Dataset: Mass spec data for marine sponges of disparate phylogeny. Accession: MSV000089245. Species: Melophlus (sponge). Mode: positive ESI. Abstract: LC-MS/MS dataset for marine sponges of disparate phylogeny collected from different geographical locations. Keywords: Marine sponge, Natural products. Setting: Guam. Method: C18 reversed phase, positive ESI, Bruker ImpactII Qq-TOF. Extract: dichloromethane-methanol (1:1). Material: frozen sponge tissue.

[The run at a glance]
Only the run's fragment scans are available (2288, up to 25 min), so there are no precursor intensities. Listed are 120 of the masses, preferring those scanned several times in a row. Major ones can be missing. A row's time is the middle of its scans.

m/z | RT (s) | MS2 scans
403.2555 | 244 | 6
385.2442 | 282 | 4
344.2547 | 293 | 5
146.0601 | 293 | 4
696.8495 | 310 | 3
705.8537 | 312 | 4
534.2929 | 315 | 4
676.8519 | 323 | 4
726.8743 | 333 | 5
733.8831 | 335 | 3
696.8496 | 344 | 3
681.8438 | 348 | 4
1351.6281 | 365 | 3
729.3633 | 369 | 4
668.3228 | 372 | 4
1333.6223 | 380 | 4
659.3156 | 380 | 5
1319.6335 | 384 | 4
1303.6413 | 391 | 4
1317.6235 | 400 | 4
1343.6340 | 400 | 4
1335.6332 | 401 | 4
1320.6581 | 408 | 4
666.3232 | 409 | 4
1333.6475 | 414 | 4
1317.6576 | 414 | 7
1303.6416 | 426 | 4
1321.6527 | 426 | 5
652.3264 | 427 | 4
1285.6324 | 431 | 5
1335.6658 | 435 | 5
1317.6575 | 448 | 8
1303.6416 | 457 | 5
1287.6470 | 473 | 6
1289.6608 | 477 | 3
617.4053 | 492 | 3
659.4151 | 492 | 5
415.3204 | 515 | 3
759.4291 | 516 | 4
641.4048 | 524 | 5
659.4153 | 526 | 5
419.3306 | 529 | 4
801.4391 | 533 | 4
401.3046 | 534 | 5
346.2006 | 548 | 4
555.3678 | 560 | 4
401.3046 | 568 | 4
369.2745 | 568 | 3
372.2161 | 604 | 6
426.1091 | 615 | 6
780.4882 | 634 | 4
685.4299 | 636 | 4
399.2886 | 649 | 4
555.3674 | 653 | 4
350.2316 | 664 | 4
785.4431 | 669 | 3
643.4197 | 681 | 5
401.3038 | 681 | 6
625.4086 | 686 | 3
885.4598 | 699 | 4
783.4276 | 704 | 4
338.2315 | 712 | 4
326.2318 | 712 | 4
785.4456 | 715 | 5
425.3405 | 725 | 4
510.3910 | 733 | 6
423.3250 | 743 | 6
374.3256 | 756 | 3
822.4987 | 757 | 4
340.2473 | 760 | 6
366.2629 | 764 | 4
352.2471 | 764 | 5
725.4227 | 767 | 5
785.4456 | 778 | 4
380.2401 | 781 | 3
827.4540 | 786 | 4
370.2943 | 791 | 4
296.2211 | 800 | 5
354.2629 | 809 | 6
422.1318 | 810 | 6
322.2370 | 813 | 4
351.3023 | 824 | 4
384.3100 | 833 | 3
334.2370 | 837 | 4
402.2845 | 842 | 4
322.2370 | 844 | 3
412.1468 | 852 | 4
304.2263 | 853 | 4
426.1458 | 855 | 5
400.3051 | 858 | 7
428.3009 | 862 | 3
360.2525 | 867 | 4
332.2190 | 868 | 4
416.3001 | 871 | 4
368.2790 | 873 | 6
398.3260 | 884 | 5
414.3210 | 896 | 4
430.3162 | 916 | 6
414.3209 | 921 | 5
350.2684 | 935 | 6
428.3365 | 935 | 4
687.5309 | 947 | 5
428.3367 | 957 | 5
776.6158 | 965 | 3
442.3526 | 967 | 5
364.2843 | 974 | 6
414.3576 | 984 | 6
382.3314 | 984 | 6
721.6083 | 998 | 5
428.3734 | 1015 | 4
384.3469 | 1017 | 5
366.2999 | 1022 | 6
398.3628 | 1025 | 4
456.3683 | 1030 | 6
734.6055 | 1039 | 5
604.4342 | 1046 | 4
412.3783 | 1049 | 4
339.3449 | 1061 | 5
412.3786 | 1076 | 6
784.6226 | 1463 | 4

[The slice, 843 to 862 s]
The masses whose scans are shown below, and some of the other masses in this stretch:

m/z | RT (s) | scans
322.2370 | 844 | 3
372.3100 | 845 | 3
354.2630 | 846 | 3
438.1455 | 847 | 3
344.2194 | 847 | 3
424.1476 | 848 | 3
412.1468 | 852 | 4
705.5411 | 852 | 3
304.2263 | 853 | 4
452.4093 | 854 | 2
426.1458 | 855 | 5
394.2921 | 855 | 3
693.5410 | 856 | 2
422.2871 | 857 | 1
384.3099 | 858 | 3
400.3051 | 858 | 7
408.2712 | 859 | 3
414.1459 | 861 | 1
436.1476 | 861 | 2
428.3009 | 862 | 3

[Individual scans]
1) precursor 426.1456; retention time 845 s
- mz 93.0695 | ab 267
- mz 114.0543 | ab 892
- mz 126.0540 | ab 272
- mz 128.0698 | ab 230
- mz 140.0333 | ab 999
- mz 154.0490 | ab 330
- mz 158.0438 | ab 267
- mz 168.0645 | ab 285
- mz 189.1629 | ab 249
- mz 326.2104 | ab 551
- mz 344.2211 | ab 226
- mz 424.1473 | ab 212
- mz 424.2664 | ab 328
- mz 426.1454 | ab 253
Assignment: Small ions: 140.0333 C6H6NO3+, 114.0543 C5H8NO2+, 93.0695 C7H9+. Formula: undetermined. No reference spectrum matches.

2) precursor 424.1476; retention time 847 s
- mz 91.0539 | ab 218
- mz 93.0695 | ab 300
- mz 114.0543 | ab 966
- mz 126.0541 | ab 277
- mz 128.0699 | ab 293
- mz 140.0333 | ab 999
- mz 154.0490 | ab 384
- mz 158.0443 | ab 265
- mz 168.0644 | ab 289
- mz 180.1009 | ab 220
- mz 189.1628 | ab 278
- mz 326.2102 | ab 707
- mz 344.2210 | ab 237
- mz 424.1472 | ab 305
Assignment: Small ions: 140.0333 C6H6NO3+, 114.0543 C5H8NO2+, 93.0695 C7H9+, 91.0539 C7H7+. Often a marker: 91.0539 (benzyl or tropylium); isomers are possible. Ranked ion formulas (unconfirmed): C21H31BrNO3+, score 0.09. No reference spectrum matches.

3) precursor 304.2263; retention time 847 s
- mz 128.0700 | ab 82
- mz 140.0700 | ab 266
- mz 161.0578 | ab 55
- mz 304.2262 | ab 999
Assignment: Best ion formula, uncertain: C19H30NO2+.
Annotated peaks:
- 304.2262: precursor
- 140.0700: C7H10NO2+
- 128.0700: C6H10NO2+

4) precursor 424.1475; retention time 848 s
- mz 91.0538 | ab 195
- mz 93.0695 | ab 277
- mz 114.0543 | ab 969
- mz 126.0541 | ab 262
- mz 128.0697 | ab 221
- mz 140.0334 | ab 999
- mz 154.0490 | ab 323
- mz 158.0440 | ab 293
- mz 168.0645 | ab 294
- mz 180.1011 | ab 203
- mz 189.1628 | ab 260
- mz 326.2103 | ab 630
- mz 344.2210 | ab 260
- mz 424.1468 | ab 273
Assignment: Small ions: 140.0334 C6H6NO3+, 114.0543 C5H8NO2+, 93.0695 C7H9+, 91.0538 C7H7+. Often a marker: 91.0538 (benzyl or tropylium); isomers are possible. Formula: undetermined. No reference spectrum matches.

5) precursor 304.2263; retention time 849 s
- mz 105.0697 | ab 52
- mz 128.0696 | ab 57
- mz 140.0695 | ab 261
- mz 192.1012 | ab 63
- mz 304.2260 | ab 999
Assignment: Best ion formula, uncertain: C19H30NO2+.

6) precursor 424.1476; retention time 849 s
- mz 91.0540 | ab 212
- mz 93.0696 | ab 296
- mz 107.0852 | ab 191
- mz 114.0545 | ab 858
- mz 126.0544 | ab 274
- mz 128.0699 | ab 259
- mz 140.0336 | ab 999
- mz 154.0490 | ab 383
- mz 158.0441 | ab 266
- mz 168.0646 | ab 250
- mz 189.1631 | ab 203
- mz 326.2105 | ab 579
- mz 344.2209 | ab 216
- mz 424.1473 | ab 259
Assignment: Small ions: 140.0336 C6H6NO3+, 114.0545 C5H8NO2+, 107.0852 C8H11+, 93.0696 C7H9+, 91.0540 C7H7+. Often a marker: 91.0540 (benzyl or tropylium); isomers are possible. Ranked ion formulas (unconfirmed): C21H31BrNO3+, score 0.08. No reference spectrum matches.

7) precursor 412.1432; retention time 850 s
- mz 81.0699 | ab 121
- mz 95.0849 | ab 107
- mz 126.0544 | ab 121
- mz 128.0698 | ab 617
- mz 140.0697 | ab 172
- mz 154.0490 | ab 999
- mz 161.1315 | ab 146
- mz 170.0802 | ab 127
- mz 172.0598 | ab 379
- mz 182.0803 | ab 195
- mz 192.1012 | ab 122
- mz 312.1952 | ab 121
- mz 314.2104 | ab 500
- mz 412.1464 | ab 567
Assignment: Small ions: 161.1315 C12H17+, 95.0849 C7H11+, 81.0699 C6H9+. Formula: undetermined. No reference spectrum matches.

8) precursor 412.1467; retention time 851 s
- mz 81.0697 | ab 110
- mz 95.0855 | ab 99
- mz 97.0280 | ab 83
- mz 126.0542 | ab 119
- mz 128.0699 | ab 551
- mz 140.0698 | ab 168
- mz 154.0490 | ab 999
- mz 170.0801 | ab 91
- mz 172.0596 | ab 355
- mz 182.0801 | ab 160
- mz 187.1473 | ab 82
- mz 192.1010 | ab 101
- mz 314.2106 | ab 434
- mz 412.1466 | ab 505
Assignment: Small ions: 95.0855 C7H11+, 81.0697 C6H9+. Formula: undetermined. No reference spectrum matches.

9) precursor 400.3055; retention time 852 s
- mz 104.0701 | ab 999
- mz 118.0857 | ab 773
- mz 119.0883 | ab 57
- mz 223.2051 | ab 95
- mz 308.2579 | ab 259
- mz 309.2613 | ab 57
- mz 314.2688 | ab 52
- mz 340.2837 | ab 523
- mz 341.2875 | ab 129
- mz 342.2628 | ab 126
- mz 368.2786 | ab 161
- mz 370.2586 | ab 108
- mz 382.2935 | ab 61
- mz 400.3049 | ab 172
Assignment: The ion is C22H42NO5+.
Annotated peaks:
- 400.3049: precursor
- 382.2935: C22H40NO4+ loss of H2O
- 370.2586: C20H36NO5+ loss of C2H6
- 368.2786: C21H38NO4+ loss of CH4O
- 342.2628: C19H36NO4+ loss of C3H6O
- 340.2837: C20H38NO3+ loss of C2H4O2
- 314.2688: C18H36NO3+ loss of C4H6O2
- 308.2579: C19H34NO2+ loss of C3H8O3
- 223.2051: C15H27O+
- 118.0857: C5H12NO2+
- 104.0701: C4H10NO2+

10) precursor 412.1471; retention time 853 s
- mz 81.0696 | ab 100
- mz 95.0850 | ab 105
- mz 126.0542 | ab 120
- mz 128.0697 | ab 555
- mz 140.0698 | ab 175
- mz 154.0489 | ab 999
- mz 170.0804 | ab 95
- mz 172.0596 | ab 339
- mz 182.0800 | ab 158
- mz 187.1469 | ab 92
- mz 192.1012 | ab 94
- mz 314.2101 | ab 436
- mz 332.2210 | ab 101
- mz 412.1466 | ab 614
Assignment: Small ions: 95.0850 C7H11+, 81.0696 C6H9+. Formula: undetermined. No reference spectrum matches.

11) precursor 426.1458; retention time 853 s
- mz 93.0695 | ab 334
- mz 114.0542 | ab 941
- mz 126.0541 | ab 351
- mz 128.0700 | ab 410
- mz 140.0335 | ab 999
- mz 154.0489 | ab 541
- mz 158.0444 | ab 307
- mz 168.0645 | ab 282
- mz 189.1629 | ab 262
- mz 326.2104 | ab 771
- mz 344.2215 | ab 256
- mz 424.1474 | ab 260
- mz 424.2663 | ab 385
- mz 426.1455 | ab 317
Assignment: Small ions: 140.0335 C6H6NO3+, 114.0542 C5H8NO2+, 93.0695 C7H9+. Formula: undetermined. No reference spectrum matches.

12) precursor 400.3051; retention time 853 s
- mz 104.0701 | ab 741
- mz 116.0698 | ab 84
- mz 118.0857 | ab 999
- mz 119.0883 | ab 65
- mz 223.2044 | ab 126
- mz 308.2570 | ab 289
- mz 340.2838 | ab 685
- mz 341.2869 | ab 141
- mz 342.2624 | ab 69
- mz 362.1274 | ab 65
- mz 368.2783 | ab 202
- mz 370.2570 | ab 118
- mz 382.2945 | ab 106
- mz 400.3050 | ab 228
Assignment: The ion is C22H42NO5+.
Annotated peaks:
- 400.3050: precursor
- 382.2945: C22H40NO4+ loss of H2O
- 370.2570: C20H36NO5+ loss of C2H6
- 368.2783: C21H38NO4+ loss of CH4O
- 342.2624: C19H36NO4+ loss of C3H6O
- 340.2838: C20H38NO3+ loss of C2H4O2
- 308.2570: C19H34NO2+ loss of C3H8O3
- 223.2044: C15H27O+
- 118.0857: C5H12NO2+
- 116.0698: C5H10NO2+
- 104.0701: C4H10NO2+

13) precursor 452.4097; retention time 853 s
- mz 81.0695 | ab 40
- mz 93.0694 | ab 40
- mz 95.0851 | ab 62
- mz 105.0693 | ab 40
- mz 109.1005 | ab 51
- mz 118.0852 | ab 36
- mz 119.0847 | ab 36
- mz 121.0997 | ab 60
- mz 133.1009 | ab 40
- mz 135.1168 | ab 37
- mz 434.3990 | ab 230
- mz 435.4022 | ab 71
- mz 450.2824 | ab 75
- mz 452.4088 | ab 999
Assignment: Best ion formula, uncertain: C28H54NO3+.
Annotated peaks:
- 452.4088: precursor
- 434.3990: C28H52NO2+ loss of H2O
- 135.1168: C10H15+
- 133.1009: C10H13+
- 119.0847: C9H11+
- 109.1005: C8H13+
- 105.0693: C8H9+
- 95.0851: C7H11+
- 93.0694: C7H9+
- 81.0695: C6H9+

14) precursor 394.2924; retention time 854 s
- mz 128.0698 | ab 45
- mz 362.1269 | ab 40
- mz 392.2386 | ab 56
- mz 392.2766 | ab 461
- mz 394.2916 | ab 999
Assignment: Best ion formula, uncertain: C21H41NNaO4+. Another ion of the same compound would help confirm this.

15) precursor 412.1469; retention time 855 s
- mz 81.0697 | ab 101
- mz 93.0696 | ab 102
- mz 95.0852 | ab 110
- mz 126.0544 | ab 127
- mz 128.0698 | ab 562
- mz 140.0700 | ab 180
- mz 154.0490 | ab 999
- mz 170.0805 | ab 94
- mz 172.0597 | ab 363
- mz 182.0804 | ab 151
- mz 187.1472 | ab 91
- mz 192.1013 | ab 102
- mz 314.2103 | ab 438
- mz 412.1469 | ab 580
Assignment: Small ions: 95.0852 C7H11+, 93.0696 C7H9+, 81.0697 C6H9+. Formula: undetermined. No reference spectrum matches.

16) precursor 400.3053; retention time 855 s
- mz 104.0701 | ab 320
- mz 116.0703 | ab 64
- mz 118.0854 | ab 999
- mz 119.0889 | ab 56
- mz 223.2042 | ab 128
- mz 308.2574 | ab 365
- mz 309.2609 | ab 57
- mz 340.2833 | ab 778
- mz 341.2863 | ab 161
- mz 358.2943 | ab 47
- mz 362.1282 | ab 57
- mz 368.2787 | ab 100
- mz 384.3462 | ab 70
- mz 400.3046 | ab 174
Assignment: The ion is C22H42NO5+.
Annotated peaks:
- 400.3046: precursor
- 368.2787: C21H38NO4+ loss of CH4O
- 358.2943: C20H40NO4+ loss of C2H2O
- 340.2833: C20H38NO3+ loss of C2H4O2
- 308.2574: C19H34NO2+ loss of C3H8O3
- 118.0854: C5H12NO2+
- 116.0703: C5H10NO2+
- 104.0701: C4H10NO2+

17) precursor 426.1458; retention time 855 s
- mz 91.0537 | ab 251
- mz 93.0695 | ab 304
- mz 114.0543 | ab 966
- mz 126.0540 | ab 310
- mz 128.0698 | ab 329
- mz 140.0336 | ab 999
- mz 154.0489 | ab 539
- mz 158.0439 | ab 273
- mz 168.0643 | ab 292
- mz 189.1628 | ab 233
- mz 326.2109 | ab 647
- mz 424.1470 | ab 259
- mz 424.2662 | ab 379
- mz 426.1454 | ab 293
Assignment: Small ions: 140.0336 C6H6NO3+, 114.0543 C5H8NO2+, 93.0695 C7H9+, 91.0537 C7H7+. Often a marker: 91.0537 (benzyl or tropylium); isomers are possible. Formula: undetermined. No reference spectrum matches.

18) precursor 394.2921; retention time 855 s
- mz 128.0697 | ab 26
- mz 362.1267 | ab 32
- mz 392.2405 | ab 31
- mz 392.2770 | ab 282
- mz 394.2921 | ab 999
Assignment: Best ion formula, uncertain: C21H41NNaO4+. Another ion of the same compound would help confirm this.

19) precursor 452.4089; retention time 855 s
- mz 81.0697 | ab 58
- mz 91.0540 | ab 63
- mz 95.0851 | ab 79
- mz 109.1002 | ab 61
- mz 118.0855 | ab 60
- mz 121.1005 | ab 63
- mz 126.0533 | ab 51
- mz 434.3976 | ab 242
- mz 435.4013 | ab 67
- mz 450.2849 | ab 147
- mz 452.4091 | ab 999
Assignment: Best ion formula, uncertain: C28H54NO3+.
Annotated peaks:
- 452.4091: precursor
- 434.3976: C28H52NO2+ loss of H2O
- 121.1005: C9H13+
- 118.0855: C5H12NO2+
- 109.1002: C8H13+
- 95.0851: C7H11+
- 91.0540: C7H7+
- 81.0697: C6H9+

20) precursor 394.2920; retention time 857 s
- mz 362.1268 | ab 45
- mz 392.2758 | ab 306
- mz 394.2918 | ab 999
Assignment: Best ion formula, uncertain: C21H41NNaO4+. Another ion of the same compound would help confirm this.

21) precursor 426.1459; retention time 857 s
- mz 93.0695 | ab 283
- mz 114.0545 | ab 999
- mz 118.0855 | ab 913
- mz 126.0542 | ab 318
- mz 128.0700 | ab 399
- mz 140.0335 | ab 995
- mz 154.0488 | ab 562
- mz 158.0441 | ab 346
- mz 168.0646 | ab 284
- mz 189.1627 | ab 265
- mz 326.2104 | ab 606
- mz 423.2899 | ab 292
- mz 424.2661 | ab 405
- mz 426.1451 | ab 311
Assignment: Small ions: 140.0335 C6H6NO3+, 118.0855 C5H12NO2+, 114.0545 C5H8NO2+, 93.0695 C7H9+. Formula: undetermined. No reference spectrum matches.

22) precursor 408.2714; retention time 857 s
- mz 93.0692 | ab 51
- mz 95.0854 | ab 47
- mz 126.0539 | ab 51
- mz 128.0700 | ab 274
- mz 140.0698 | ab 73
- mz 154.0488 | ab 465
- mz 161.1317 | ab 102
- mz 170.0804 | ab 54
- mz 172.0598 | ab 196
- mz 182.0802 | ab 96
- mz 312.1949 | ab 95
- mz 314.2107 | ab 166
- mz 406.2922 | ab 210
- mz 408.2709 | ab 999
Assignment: Best ion formula, uncertain: C21H39NNaO5+. Another ion of the same compound would help confirm this.
Annotated peaks:
- 408.2709: precursor
- 182.0802: C9H12NO3+
- 172.0598: C7H10NO4+
- 170.0804: C8H12NO3+
- 161.1317: C12H17+
- 140.0698: C7H10NO2+
- 128.0700: C6H10NO2+
- 126.0539: C6H8NO2+
- 95.0854: C7H11+
- 93.0692: C7H9+

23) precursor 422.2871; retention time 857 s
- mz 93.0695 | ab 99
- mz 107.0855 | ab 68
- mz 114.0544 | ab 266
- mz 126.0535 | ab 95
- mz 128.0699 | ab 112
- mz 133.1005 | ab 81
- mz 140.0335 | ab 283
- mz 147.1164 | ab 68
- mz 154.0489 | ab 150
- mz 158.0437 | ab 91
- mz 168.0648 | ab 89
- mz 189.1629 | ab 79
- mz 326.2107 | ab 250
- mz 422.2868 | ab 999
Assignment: Best ion formula, uncertain: C22H41NNaO5+. Another ion of the same compound would help confirm this.
Annotated peaks:
- 422.2868: precursor
- 189.1629: C14H21+
- 168.0648: C8H10NO3+
- 158.0437: C6H8NO4+
- 154.0489: C7H8NO3+
- 147.1164: C11H15+
- 140.0335: C6H6NO3+
- 133.1005: C10H13+
- 128.0699: C6H10NO2+
- 126.0535: C4H9NNaO2+
- 114.0544: C5H8NO2+
- 107.0855: C8H11+
- 93.0695: C7H9+

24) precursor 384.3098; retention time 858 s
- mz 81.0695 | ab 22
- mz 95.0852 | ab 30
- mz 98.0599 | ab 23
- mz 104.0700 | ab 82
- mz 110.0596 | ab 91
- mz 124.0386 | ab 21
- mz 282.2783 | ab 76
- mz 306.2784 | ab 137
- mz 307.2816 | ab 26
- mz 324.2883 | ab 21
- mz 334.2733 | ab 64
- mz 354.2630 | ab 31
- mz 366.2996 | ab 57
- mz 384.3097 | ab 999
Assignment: The ion is C22H42NO4+.
Annotated peaks:
- 384.3097: precursor
- 366.2996: C22H40NO3+ loss of H2O
- 354.2630: C20H36NO4+ loss of C2H6
- 334.2733: C21H36NO2+
- 324.2883: C20H38NO2+ loss of C2H4O2
- 306.2784: C20H36NO+ loss of C2H6O3
- 282.2783: C18H36NO+
- 124.0386: C6H6NO2+
- 110.0596: C6H8NO+
- 104.0700: C4H10NO2+
- 98.0599: C5H8NO+
- 95.0852: C7H11+
- 81.0695: C6H9+

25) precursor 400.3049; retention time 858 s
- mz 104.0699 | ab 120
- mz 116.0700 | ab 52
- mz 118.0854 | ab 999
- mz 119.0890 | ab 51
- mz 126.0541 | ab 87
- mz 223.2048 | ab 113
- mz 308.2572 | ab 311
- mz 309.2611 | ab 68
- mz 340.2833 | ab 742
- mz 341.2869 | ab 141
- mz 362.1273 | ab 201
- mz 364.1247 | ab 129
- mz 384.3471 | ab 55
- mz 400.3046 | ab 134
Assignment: The ion is C22H42NO5+. This scan alone may not settle the call.
Annotated peaks:
- 400.3046: precursor
- 340.2833: C20H38NO3+ loss of C2H4O2
- 308.2572: C19H34NO2+ loss of C3H8O3
- 223.2048: C15H27O+
- 126.0541: C6H8NO2+
- 118.0854: C5H12NO2+
- 116.0700: C5H10NO2+
- 104.0699: C4H10NO2+

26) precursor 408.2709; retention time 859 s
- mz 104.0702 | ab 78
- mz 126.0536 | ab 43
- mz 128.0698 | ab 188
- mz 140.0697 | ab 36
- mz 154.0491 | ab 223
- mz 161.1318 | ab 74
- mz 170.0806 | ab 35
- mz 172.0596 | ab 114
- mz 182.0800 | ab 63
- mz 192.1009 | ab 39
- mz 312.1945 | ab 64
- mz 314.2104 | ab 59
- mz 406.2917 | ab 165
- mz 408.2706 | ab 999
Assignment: Best ion formula, uncertain: C21H39NNaO5+. Another ion of the same compound would help confirm this.
Annotated peaks:
- 408.2706: precursor
- 192.1009: C11H14NO2+
- 182.0800: C9H12NO3+
- 172.0596: C7H10NO4+
- 170.0806: C8H12NO3+
- 161.1318: C12H17+
- 154.0491: C7H8NO3+
- 140.0697: C7H10NO2+
- 128.0698: C6H10NO2+
- 104.0702: C4H10NO2+

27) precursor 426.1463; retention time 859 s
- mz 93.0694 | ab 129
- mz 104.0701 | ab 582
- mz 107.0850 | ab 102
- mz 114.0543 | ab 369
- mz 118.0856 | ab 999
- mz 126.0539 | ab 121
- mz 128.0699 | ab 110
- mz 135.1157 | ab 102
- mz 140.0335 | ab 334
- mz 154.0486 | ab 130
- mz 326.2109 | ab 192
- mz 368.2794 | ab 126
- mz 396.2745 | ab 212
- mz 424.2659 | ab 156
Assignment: Small ions: 140.0335 C6H6NO3+, 118.0856 C5H12NO2+, 114.0543 C5H8NO2+, 107.0850 C8H11+, 104.0701 C4H10NO2+, 93.0694 C7H9+. Formula: undetermined. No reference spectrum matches.

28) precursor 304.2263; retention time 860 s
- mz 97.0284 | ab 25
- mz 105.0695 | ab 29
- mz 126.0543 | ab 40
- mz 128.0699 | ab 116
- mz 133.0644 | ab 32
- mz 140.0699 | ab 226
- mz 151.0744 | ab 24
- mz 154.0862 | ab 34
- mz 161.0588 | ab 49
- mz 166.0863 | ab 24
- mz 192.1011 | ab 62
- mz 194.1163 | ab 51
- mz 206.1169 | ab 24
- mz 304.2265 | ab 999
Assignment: The ion is C19H30NO2+.
Annotated peaks:
- 304.2265: precursor
- 206.1169: C12H16NO2+ loss of C7H14
- 192.1011: C11H14NO2+
- 166.0863: C9H12NO2+
- 161.0588: C10H9O2+
- 154.0862: C8H12NO2+
- 151.0744: C9H11O2+
- 140.0699: C7H10NO2+
- 133.0644: C9H9O+
- 128.0699: C6H10NO2+
- 126.0543: C6H8NO2+
- 105.0695: C8H9+
- 97.0284: C5H5O2+

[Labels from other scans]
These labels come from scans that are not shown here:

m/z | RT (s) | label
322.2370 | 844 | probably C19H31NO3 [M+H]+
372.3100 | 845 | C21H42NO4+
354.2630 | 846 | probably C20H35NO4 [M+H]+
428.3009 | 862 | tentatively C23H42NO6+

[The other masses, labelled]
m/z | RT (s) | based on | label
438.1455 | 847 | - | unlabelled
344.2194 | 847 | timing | probably [M+Na]+ of the molecule that gives 322.2370 (C19H31NO3)
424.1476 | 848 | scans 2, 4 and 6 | unlabelled
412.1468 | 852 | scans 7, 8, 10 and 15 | unlabelled
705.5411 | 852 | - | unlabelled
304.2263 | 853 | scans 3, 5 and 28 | tentatively C19H30NO2+
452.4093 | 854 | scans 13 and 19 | tentatively C28H54NO3+
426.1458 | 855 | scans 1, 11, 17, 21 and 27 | unlabelled
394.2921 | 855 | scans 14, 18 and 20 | tentatively C21H41NNaO4+
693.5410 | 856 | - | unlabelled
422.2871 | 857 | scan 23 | tentatively C22H41NNaO5+
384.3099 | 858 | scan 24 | C22H42NO4+
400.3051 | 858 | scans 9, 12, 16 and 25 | C22H42NO5+
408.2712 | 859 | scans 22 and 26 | tentatively C21H39NNaO5+
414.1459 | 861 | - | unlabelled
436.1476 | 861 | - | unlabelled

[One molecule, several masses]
- At 844 s, 2 masses probably come from one molecule, C19H31NO3: 322.2370 [M+H]+ and 344.2194 [M+Na]+.